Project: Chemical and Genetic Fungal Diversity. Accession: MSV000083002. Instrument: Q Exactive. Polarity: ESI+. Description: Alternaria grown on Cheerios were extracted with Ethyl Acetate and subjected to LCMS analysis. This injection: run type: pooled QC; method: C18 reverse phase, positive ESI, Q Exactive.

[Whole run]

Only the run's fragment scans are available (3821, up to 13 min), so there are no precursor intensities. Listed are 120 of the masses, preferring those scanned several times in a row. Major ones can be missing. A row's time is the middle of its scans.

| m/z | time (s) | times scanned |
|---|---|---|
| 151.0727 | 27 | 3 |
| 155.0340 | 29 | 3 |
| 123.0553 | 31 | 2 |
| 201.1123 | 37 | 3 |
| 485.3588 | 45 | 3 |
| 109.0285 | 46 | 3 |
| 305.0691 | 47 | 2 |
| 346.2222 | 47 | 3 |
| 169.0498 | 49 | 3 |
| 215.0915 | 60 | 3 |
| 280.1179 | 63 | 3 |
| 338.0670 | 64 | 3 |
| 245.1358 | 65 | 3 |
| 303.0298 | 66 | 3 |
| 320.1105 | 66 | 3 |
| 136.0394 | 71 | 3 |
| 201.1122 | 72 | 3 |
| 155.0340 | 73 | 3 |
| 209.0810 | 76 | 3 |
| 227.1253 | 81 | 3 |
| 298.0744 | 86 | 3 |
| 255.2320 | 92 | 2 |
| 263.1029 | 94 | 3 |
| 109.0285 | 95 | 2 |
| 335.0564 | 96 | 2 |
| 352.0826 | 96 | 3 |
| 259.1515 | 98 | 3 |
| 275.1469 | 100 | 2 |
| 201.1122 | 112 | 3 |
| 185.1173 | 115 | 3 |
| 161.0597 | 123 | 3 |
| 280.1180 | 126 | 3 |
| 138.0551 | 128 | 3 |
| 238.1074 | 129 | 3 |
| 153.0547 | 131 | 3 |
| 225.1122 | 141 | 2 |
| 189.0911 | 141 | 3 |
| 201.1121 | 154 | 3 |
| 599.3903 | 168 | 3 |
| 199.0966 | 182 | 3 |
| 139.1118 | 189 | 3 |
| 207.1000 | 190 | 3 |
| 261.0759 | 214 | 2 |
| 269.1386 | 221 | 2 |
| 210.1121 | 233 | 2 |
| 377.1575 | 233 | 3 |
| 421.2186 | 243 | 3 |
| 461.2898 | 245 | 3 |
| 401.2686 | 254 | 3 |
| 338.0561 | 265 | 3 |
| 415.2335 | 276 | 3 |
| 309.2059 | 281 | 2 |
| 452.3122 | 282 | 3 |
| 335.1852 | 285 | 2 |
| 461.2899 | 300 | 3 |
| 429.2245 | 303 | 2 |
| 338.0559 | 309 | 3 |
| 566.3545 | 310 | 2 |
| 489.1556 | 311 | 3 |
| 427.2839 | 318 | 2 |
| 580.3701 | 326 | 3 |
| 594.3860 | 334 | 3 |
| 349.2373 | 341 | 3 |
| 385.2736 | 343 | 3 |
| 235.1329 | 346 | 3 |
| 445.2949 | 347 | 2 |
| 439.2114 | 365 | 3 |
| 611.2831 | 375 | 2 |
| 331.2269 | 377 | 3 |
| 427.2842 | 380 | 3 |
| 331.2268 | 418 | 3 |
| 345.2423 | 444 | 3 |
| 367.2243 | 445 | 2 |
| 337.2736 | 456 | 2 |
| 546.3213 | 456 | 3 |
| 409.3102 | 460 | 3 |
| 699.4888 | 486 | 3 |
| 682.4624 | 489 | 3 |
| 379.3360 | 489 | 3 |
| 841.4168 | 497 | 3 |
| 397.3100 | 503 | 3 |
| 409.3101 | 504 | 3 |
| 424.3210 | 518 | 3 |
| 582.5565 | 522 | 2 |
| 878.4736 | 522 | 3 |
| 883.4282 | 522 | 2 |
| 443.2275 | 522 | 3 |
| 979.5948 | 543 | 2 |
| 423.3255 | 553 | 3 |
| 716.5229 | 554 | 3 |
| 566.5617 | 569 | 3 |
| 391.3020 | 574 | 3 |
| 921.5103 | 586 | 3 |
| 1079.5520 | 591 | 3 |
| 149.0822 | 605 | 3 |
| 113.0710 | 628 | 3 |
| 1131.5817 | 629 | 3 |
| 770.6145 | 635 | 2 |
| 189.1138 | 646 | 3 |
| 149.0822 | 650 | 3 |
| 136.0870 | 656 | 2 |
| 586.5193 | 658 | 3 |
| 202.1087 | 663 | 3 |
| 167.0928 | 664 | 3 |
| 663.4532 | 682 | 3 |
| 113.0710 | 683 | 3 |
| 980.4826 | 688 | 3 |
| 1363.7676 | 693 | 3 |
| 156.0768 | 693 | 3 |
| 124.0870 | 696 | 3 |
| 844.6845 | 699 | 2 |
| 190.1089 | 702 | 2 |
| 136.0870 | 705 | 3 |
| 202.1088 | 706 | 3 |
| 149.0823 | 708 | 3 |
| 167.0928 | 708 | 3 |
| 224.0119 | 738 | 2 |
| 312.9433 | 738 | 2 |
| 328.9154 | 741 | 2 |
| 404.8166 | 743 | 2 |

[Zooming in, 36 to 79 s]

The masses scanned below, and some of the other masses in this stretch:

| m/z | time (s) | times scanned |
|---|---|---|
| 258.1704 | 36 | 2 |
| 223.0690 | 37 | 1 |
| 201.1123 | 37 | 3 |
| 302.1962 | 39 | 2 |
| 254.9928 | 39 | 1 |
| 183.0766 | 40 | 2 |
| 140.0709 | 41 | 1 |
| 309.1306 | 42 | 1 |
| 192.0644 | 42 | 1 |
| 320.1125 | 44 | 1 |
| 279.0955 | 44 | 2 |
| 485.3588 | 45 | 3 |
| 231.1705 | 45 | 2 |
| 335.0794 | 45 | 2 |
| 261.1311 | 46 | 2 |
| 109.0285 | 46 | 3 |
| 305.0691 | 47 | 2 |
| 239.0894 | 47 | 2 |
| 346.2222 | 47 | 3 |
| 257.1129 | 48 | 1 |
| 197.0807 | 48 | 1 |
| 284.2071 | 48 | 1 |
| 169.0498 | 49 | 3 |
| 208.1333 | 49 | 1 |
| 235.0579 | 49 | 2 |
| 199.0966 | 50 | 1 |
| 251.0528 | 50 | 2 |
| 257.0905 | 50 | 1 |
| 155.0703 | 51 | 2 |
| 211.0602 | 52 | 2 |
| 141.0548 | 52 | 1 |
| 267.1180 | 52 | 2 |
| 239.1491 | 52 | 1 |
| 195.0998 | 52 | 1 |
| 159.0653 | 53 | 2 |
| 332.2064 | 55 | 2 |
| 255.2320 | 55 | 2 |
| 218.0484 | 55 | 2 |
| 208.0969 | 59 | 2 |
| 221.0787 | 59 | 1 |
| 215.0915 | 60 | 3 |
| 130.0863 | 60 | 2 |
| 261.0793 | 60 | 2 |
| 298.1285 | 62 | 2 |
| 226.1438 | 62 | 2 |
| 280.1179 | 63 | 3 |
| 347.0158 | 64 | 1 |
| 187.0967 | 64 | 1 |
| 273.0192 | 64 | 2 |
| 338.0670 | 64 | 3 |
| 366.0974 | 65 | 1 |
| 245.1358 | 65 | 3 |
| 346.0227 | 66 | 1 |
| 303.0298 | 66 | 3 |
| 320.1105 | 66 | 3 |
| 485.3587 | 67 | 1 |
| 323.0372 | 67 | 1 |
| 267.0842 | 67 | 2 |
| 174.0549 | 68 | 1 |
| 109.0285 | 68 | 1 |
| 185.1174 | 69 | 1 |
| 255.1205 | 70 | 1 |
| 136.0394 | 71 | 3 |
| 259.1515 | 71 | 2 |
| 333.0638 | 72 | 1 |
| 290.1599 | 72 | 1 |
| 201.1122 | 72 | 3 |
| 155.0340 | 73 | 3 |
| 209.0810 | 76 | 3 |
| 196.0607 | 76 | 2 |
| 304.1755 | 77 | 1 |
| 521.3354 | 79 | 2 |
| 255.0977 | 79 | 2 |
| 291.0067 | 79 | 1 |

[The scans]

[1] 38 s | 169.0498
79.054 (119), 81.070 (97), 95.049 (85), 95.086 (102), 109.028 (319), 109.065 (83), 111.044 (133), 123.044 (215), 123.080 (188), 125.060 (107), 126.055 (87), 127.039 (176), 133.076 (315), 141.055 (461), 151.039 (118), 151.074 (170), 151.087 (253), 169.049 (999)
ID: The ion is C8H9O4+.
Annotated peaks:
- 79.054: C6H7+ loss of C2H2O4
- 81.070: C6H9+ loss of C2O4
- 95.049: C6H7O+ loss of C2H2O3
- 109.028: C6H5O2+ loss of C2H4O2
- 111.044: C6H7O2+ loss of C2H2O2
- 123.044: C7H7O2+ loss of CH2O2
- 125.060: C7H9O2+ loss of CO2
- 127.039: C6H7O3+ loss of C2H2O
- 141.055: C7H9O3+ loss of CO
- 151.039: C8H7O3+ loss of H2O
- 169.049: C8H9O4+ (precursor)

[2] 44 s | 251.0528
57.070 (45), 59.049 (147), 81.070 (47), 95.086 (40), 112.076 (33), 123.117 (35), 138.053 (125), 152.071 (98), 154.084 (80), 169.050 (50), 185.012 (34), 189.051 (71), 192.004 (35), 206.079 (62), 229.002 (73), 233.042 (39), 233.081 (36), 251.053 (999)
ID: Mass differences fit H2O to 233.042. Low-mass fragments fit 169.050 C8H9O4+, 95.086 C7H11+, 81.070 C6H9+, 59.049 C3H7O+, 57.070 C4H9+.

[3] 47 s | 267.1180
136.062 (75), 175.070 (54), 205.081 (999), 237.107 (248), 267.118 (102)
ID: C8H16N6NaO3+; most likely C8H16N6O3 as [M+Na]+. No structure assigned.
Annotated peaks:
- 136.062: C5H6N5+
- 205.081: C6H10N6NaO+ loss of C2H6O2
- 237.107: C7H14N6NaO2+ loss of CH2O
- 267.118: C8H16N6NaO3+ (precursor)
Structure candidates for C8H16N6O3 [M+Na]+, most likely first:
- COCN(COC)c1nc(N)nc(NCO)n1, p=0.47
- COCNc1nc(NCO)nc(NCOC)n1, p=0.10
- COCNc1nc(N)nc(N(CO)COC)n1, p=0.05
- other, p=0.38

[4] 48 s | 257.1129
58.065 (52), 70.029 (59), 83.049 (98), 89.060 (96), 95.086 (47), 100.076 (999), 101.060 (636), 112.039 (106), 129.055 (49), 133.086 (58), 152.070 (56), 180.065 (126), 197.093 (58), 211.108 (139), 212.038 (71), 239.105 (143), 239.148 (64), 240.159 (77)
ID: Ion formula probably C11H17N2O5+.
Annotated peaks:
- 58.065: C3H8N+
- 70.029: C3H4NO+
- 83.049: C5H7O+
- 89.060: C4H9O2+
- 95.086: C7H11+
- 100.076: C5H10NO+
- 101.060: C5H9O2+
- 112.039: C5H6NO2+
- 129.055: C6H9O3+
- 133.086: C6H13O3+
- 152.070: C8H10NO2+
- 180.065: C9H10NO3+ loss of C2H7NO2
- 197.093: C9H13N2O3+ loss of C2H4O2
- 211.108: C10H15N2O3+ loss of CH2O2

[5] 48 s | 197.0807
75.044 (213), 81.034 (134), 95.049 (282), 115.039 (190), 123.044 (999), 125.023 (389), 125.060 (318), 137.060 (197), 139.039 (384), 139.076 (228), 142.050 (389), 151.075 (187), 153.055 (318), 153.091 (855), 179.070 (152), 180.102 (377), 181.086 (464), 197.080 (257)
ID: The ion is C10H13O4+.
Annotated peaks:
- 75.044: C3H7O2+
- 81.034: C5H5O+
- 95.049: C6H7O+
- 115.039: C5H7O3+ loss of C5H6O
- 123.044: C7H7O2+ loss of C3H6O2
- 125.023: C6H5O3+ loss of C4H8O
- 125.060: C7H9O2+ loss of C3H4O2
- 137.060: C8H9O2+ loss of C2H4O2
- 139.039: C7H7O3+ loss of C3H6O
- 139.076: C8H11O2+ loss of C2H2O2
- 151.075: C9H11O2+ loss of CH2O2
- 153.055: C8H9O3+ loss of C2H4O
- 153.091: C9H13O2+ loss of CO2
- 179.070: C10H11O3+ loss of H2O
- 197.080: C10H13O4+ (precursor)

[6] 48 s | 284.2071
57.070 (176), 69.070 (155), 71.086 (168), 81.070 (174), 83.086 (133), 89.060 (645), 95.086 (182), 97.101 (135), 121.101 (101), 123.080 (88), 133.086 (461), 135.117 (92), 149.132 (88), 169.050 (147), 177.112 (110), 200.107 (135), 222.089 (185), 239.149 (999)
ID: C12H30NO6+; most likely C12H26O6 as [M+NH4]+. No structure assigned. A better scan would help confirm this.
Annotated peaks:
- 57.070: C4H9+
- 69.070: C5H9+
- 71.086: C5H11+
- 81.070: C6H9+
- 83.086: C6H11+
- 89.060: C4H9O2+
- 95.086: C7H11+
- 97.101: C7H13+
- 121.101: C9H13+
- 123.080: C8H11O+
- 133.086: C6H13O3+
- 135.117: C10H15+
- 149.132: C11H17+
- 239.149: C10H23O6+ loss of C2H7N
Structure candidates for C12H26O6 [M+NH4]+, most likely first:
- 3,6,9,12,15-Pentaoxaheptadecan-1-ol, CCOCCOCCOCCOCCOCCO, p=0.44
- other, p=0.56

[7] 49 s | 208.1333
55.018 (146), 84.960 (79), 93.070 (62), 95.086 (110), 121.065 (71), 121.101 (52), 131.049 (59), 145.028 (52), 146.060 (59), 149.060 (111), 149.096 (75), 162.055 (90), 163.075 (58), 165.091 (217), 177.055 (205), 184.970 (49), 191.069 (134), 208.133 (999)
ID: Ion formula probably C12H18NO2+.
Annotated peaks:
- 55.018: C3H3O+
- 93.070: C7H9+
- 95.086: C7H11+
- 121.065: C8H9O+ loss of C4H9NO
- 121.101: C9H13+ loss of C3H5NO2
- 131.049: C9H7O+
- 146.060: C9H8NO+
- 149.060: C9H9O2+ loss of C3H9N
- 149.096: C10H13O+ loss of C2H5NO
- 163.075: C10H11O2+ loss of C2H7N
- 165.091: C10H13O2+ loss of C2H5N
- 208.133: C12H18NO2+ (precursor)

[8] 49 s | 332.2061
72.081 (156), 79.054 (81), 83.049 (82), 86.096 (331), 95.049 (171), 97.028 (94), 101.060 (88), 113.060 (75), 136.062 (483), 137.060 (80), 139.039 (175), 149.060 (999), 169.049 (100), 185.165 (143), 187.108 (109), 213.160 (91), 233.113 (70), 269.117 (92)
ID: Ion formula probably C16H30NO6+. A better scan would help confirm this.
Annotated peaks:
- 79.054: C6H7+
- 83.049: C5H7O+
- 95.049: C6H7O+
- 97.028: C5H5O2+
- 101.060: C5H9O2+
- 113.060: C6H9O2+
- 137.060: C8H9O2+
- 139.039: C7H7O3+
- 149.060: C9H9O2+
- 169.049: C8H9O4+

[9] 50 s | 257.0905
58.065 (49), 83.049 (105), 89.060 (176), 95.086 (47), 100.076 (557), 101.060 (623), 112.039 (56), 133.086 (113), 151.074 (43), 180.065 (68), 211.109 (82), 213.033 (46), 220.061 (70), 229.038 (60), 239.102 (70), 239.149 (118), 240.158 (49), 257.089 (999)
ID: Low-mass fragments fit 133.086 C6H13O3+, 112.039 C5H6NO2+, 101.060 C5H9O2+, 100.076 C5H10NO+, 95.086 C7H11+, 89.060 C4H9O2+, 83.049 C5H7O+, 58.065 C3H8N+. Commonly read as 133.086 (polyethylene glycol unit), 89.060 (polyethylene glycol unit), though other structures fit.

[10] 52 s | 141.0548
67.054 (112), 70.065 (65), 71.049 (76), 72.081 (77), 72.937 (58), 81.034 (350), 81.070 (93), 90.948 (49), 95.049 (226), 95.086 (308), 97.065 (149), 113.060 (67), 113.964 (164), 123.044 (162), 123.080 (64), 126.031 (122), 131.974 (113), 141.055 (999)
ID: Mass differences fit H2O to 123.044, CO2 to 97.065, CH2O2 to 95.049, C2H4O2 to 81.034. Low-mass fragments fit 123.044 C7H7O2+, 113.060 C6H9O2+, 97.065 C6H9O+, 95.049 C6H7O+, 81.070 C6H9+, 81.034 C5H5O+, 71.049 C4H7O+, 67.054 C5H7+.

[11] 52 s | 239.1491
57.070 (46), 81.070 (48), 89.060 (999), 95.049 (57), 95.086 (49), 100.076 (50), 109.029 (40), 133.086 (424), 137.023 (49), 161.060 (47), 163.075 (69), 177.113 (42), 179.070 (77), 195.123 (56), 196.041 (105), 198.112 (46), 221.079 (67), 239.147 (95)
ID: [M+H]+ of C10H22O6; a weak lead is pentaethylene glycol, OCCOCCOCCOCCOCCO or something close to it.
Annotated peaks:
- 57.070: C4H9+
- 81.070: C6H9+
- 89.060: C4H9O2+
- 95.049: C6H7O+
- 95.086: C7H11+
- 109.029: C6H5O2+
- 133.086: C6H13O3+
- 177.113: C8H17O4+ loss of C2H6O2
- 195.123: C8H19O5+ loss of C2H4O
- 239.147: C10H23O6+ (precursor)
Structure candidates for C10H22O6 [M+H]+, most likely first:
- pentaethylene glycol, OCCOCCOCCOCCOCCO, p=0.43
- other, p=0.57

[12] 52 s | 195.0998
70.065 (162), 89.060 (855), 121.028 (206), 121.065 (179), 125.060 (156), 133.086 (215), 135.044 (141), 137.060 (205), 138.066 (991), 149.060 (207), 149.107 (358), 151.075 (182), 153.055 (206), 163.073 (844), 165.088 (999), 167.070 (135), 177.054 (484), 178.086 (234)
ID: Mass differences fit CH2O to 165.088, CH4O to 163.073. Low-mass fragments fit 153.055 C8H9O3+, 149.107 C9H13N2+, 138.066 C6H8N3O+, 137.060 C8H9O2+, 133.086 C6H13O3+, 125.060 C7H9O2+, 121.065 C8H9O+, 89.060 C4H9O2+, 70.065 C4H8N+. Commonly read as 133.086 (polyethylene glycol unit), 89.060 (polyethylene glycol unit), 70.065 (proline immonium), though other structures fit.

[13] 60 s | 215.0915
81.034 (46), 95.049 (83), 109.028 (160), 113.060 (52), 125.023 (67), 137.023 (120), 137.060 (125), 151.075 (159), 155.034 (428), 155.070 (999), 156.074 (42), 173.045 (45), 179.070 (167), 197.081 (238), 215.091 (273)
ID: Level 3: related to the [M+H]+ ion of Papyracillic acid A, C=C1C(C)C(C)(O)OC12OC(=O)C=C2OC, with -C (-12.0000 Da). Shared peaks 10, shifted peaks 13. Formula C10H14O5, [M+H]+. Treat the relationship as a lead only.
Annotated peaks:
- 81.034: C5H5O+
- 95.049: C6H7O+
- 109.028: C6H5O2+
- 113.060: C6H9O2+
- 125.023: C6H5O3+ loss of C4H10O2
- 137.023: C7H5O3+
- 137.060: C8H9O2+ loss of C2H6O3
- 151.075: C9H11O2+ loss of CH2O2 + H2O
- 155.034: C7H7O4+ loss of C3H8O
- 155.070: C8H11O3+ loss of C2H4O2
- 179.070: C10H11O3+ loss of 2 H2O
- 197.081: C10H13O4+ loss of H2O
- 215.091: C10H15O5+ (precursor)

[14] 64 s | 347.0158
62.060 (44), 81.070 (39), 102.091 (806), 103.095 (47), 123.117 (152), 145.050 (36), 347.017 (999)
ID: Tentative formulas, best first: C13H17BrClN2O2+ 0.21. Low-mass fragments fit 123.117 C9H15+, 102.091 C5H12NO+, 62.060 C2H8NO+.

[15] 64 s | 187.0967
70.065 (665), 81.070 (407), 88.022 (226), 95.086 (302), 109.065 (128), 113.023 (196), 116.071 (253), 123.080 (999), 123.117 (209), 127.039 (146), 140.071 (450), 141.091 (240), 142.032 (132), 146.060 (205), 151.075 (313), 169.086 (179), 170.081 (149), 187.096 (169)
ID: Mass differences fit H2O to 169.086, 2 H2O to 151.075, CH2O2 to 141.091, CH2O2 + H2O to 123.080. Low-mass fragments fit 141.091 C8H13O2+, 140.071 C7H10NO2+, 127.039 C6H7O3+, 123.080 C8H11O+, 116.071 C5H10NO2+, 113.023 C5H5O3+, 109.065 C7H9O+, 95.086 C7H11+, 81.070 C6H9+, 70.065 C4H8N+. Commonly read as 70.065 (proline immonium), though other structures fit.

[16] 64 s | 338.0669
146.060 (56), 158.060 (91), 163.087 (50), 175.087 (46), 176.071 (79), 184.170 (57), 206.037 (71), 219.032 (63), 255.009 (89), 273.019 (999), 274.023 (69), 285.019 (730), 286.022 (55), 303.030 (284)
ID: C12H18Cl2N3O4+; most likely C12H14Cl2N2O4 as [M+NH4]+. No structure assigned.
Annotated peaks:
- 146.060: C9H8NO+
- 158.060: C10H8NO+
- 163.087: C9H11N2O+
- 175.087: C10H11N2O+
- 176.071: C10H10NO2+
- 206.037: C11H9ClNO+
- 219.032: C11H8ClN2O+
- 255.009: C11H9Cl2N2O+
- 273.019: C11H11Cl2N2O2+
- 285.019: C12H11Cl2N2O2+ loss of 2 H2O + NH3
- 303.030: C12H13Cl2N2O3+ loss of H2O + NH3
Structure candidates for C12H14Cl2N2O4 [M+NH4]+, most likely first:
- NC(=O)c1ccc(C(O)C(CO)NC(=O)C(Cl)Cl)cc1, p=0.18
- O=CNc1ccc(C(O)C(CO)NC(=O)C(Cl)Cl)cc1 (in silico), p=0.12
- other, p=0.70

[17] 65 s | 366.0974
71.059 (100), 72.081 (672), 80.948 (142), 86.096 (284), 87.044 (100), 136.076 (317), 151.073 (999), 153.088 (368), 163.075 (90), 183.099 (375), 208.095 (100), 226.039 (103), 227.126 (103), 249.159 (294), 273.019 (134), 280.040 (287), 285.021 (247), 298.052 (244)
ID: Low-mass fragments fit 136.076 C8H10NO+, 87.044 C4H7O2+, 86.096 C5H12N+, 72.081 C4H10N+. Commonly read as 136.076 (tyrosine immonium), 86.096 (leucine or isoleucine immonium), though other structures fit.

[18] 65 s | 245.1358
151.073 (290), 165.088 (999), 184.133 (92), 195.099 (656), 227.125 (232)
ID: C8H17N6O3+; most likely C8H16N6O3 as [M+H]+. No structure assigned.
Annotated peaks:
- 165.088: C6H9N6+
- 195.099: C7H11N6O+
- 227.125: C8H15N6O2+ loss of H2O

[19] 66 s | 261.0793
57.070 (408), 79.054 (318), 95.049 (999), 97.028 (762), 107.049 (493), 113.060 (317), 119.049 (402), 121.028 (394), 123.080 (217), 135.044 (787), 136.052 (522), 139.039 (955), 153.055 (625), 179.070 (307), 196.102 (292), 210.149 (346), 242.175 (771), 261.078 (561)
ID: Low-mass fragments fit 153.055 C8H9O3+, 139.039 C7H7O3+, 123.080 C8H11O+, 113.060 C6H9O2+, 107.049 C7H7O+, 97.028 C5H5O2+, 95.049 C6H7O+, 79.054 C6H7+, 57.070 C4H9+.

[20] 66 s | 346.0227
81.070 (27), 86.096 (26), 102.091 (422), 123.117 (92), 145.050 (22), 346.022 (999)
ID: Low-mass fragments fit 145.050 C6H9O4+, 123.117 C9H15+, 102.091 C5H12NO+, 86.096 C5H12N+, 81.070 C6H9+.

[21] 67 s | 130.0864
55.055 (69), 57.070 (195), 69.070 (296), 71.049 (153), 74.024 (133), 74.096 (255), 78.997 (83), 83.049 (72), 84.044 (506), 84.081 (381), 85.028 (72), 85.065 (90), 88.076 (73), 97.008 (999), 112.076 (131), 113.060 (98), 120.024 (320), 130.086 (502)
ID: The ion is C6H12NO2+.
Annotated peaks:
- 55.055: C4H7+ loss of C2H5NO2
- 57.070: C4H9+ loss of C2H3NO2
- 69.070: C5H9+ loss of CH3NO2
- 71.049: C4H7O+ loss of C2H5NO
- 74.024: C2H4NO2+ loss of C4H8
- 74.096: C4H12N+ loss of C2O2
- 83.049: C5H7O+ loss of CH5NO
- 84.044: C4H6NO+ loss of C2H6O
- 84.081: C5H10N+ loss of CH2O2
- 85.028: C4H5O2+ loss of C2H7N
- 85.065: C5H9O+ loss of CH3NO
- 88.076: C4H10NO+ loss of C2H2O
- 112.076: C6H10NO+ loss of H2O
- 113.060: C6H9O2+ loss of NH3
- 130.086: C6H12NO2+ (precursor)
Structure candidates for C6H11NO2 [M+H]+, most likely first:
- Pipecolic acid, O=C(O)C1CCCCN1, p=0.26
- 2-iminohexanoic acid, CCCCC(=N)C(=O)O, p=0.04
- 2-imino-3-methylpentanoic acid, CCC(C)C(=N)C(=O)O, p=0.03
- other, p=0.67

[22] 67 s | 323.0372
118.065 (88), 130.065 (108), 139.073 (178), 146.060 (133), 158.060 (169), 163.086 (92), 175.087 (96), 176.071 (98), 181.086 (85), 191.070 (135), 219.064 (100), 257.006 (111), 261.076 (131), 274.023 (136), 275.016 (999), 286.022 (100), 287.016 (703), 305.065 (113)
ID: Mass differences fit 2 H2O to 287.016. Low-mass fragments fit 118.065 C8H8N+.

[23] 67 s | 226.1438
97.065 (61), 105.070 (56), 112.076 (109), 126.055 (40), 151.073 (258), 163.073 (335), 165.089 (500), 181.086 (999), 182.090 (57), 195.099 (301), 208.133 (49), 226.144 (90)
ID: C12H20NO3+; most likely C12H19NO3 as [M+H]+. No structure assigned. Much of the strong signal is not assigned to this ion.

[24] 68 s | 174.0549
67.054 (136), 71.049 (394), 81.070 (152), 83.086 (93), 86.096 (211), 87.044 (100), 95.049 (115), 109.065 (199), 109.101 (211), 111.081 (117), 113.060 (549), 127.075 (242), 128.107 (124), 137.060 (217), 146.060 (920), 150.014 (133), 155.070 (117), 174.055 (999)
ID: C10H8NO2+; most likely C10H7NO2 as [M+H]+. No structure assigned.

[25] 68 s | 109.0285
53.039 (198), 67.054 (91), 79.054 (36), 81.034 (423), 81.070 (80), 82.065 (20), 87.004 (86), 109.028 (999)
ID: [M+H-H2O]+ of C6H6O3; a weak lead is 5-Hydroxymethyl-2-furancarboxaldehyde, O=Cc1ccc(CO)o1 or something close to it.
Annotated peaks:
- 53.039: C4H5+ loss of C2O2
- 81.034: C5H5O+ loss of CO
- 109.028: C6H5O2+ (precursor)
Structure candidates, most likely first:
- 5-Hydroxymethyl-2-furancarboxaldehyde, O=Cc1ccc(CO)o1 as [M+H-H2O]+, p=0.27
- 1,4-benzoquinone, O=C1C=CC(=O)C=C1 as [M+H]+, p=0.04
- other, p=0.69

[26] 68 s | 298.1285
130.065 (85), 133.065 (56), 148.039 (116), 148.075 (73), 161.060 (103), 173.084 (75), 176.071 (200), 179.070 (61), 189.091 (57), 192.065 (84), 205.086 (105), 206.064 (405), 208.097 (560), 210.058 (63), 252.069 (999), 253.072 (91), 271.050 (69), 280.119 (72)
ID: Ion formula probably C14H20NO6+.

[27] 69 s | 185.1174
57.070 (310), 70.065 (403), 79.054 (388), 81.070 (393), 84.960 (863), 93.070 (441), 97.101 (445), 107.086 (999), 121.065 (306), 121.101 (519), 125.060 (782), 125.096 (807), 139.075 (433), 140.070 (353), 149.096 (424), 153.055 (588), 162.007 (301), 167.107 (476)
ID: Mass differences fit H2O to 167.107, C2H6O to 139.075, C2H4O2 to 125.096, CH2O2 + H2O to 121.101. Low-mass fragments fit 140.070 C7H10NO2+, 125.096 C8H13O+, 125.060 C7H9O2+, 121.101 C9H13+, 107.086 C8H11+, 97.101 C7H13+, 93.070 C7H9+, 81.070 C6H9+, 79.054 C6H7+, 57.070 C4H9+.

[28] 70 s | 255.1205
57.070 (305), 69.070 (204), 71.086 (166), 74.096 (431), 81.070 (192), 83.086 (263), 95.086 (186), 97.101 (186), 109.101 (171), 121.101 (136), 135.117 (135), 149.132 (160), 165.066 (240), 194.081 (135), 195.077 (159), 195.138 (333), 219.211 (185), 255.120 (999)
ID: Ion formula probably C11H20NaO5+. The call may need more than this one scan.
Annotated peaks:
- 57.070: C4H9+
- 69.070: C5H9+
- 71.086: C5H11+
- 81.070: C6H9+
- 83.086: C6H11+
- 95.086: C7H11+
- 97.101: C7H13+
- 109.101: C8H13+
- 121.101: C9H13+
- 135.117: C10H15+
- 255.120: C11H20NaO5+ (precursor)

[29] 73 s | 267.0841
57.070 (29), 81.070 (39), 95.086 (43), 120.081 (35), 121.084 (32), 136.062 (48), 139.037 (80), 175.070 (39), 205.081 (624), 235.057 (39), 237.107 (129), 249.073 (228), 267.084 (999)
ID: C11H16NaO6+; most likely C11H16O6 as [M+Na]+. No structure assigned.

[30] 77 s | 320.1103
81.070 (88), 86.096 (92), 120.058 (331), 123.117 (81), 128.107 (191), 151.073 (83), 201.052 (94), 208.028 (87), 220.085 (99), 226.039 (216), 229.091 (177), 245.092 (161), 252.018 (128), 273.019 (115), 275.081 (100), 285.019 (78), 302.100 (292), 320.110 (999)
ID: C14H19NNaO6+; most likely C14H19NO6 as [M+Na]+. No structure assigned.
Annotated peaks:
- 81.070: C6H9+
- 86.096: C5H12N+
- 120.058: C8H8O+•
- 123.117: C9H15+
- 128.107: C7H14NO+
- 151.073: C7H12NaO2+
- 201.052: C10H10NaO3+
- 302.100: C14H17NNaO5+ loss of H2O
- 320.110: C14H19NNaO6+ (precursor)

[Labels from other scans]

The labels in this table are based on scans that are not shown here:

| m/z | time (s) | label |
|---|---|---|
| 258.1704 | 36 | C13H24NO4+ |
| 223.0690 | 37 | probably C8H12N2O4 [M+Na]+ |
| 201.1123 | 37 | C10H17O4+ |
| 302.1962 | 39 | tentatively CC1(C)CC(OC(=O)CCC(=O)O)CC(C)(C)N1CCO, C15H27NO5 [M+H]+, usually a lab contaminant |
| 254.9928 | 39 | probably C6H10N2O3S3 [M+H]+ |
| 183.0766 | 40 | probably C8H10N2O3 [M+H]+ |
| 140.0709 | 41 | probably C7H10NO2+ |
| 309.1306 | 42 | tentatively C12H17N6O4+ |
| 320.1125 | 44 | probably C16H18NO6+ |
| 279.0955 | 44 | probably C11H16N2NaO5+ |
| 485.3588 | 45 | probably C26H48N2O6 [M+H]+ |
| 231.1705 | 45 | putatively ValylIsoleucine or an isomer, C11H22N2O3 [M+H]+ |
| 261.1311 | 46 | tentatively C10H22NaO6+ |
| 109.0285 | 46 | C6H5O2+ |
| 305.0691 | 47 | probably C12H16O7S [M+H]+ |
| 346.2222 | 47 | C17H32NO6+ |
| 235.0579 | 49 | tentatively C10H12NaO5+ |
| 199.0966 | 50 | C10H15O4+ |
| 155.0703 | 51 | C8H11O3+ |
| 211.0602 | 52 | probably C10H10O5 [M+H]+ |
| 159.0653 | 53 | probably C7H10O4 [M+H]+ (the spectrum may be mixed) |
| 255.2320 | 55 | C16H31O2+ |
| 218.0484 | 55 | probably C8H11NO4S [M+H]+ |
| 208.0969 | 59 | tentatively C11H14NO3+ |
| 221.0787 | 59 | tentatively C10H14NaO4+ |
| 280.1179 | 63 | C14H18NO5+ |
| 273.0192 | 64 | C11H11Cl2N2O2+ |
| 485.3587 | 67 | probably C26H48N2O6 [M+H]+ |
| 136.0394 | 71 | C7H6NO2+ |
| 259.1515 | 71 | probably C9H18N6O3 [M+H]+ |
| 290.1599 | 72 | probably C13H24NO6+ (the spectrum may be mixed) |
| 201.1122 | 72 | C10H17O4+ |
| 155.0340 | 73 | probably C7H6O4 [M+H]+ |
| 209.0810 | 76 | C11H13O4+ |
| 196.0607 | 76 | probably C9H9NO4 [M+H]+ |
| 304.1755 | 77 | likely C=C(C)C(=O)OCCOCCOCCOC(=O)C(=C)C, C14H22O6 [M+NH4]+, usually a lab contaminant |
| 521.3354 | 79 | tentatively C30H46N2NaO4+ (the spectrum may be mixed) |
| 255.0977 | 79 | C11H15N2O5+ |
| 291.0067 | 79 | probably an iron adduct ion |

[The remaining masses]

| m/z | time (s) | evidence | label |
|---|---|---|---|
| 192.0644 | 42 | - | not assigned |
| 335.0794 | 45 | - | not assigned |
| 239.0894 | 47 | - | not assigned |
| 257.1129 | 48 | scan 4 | tentatively C11H17N2O5+ |
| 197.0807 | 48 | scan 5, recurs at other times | C10H13O4+ (perhaps background, or a peak's tail) |
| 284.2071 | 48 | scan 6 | probably C12H26O6 [M+NH4]+ |
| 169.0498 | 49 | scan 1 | C8H9O4+ |
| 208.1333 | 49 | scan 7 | tentatively C12H18NO2+ |
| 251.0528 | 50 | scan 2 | not assigned |
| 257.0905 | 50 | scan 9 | not assigned |
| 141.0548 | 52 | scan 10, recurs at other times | not assigned (perhaps background, or a peak's tail) |
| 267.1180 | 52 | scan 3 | probably C8H16N6O3 [M+Na]+ |
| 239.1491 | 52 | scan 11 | tentatively pentaethylene glycol or an isomer, C10H22O6 [M+H]+, usually a lab contaminant |
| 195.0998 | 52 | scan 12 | not assigned |
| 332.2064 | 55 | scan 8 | tentatively C16H30NO6+ |
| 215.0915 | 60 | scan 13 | probably C10H14O5 [M+H]+ |
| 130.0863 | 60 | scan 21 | C6H12NO2+ |
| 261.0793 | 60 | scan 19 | not assigned |
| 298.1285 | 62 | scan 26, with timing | probably [M+H]+ of the molecule that gives 320.1105 (C14H19NO6) |
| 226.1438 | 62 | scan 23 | probably C12H19NO3 [M+H]+ (the spectrum may be mixed) |
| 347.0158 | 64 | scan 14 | not assigned |
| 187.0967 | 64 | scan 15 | not assigned |
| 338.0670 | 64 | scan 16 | probably C12H14Cl2N2O4 [M+NH4]+ |
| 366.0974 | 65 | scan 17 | not assigned |
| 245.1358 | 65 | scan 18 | probably C8H16N6O3 [M+H]+ |
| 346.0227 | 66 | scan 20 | not assigned |
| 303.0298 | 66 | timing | probably [M+H-H2O]+ of the molecule that gives 338.0670 (C12H14Cl2N2O4) |
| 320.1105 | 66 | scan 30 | probably C14H19NO6 [M+Na]+ |
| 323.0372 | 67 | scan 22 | not assigned |
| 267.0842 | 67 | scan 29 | probably C11H16O6 [M+Na]+ |
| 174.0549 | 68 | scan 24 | probably C10H7NO2 [M+H]+ |
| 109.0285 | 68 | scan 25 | tentatively 5-Hydroxymethyl-2-furancarboxaldehyde or an isomer, C6H6O3 [M+H-H2O]+ |
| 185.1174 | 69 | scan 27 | not assigned |
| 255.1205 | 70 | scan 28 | tentatively C11H20NaO5+ |
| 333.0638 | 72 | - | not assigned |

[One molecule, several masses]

- At 64 s, 2 masses probably come from one molecule, C12H14Cl2N2O4: 338.0670 [M+NH4]+ and 303.0298 [M+H-H2O]+.
- At 66 s, 2 masses probably come from one molecule, C14H19NO6: 320.1105 [M+Na]+ and 298.1285 [M+H]+.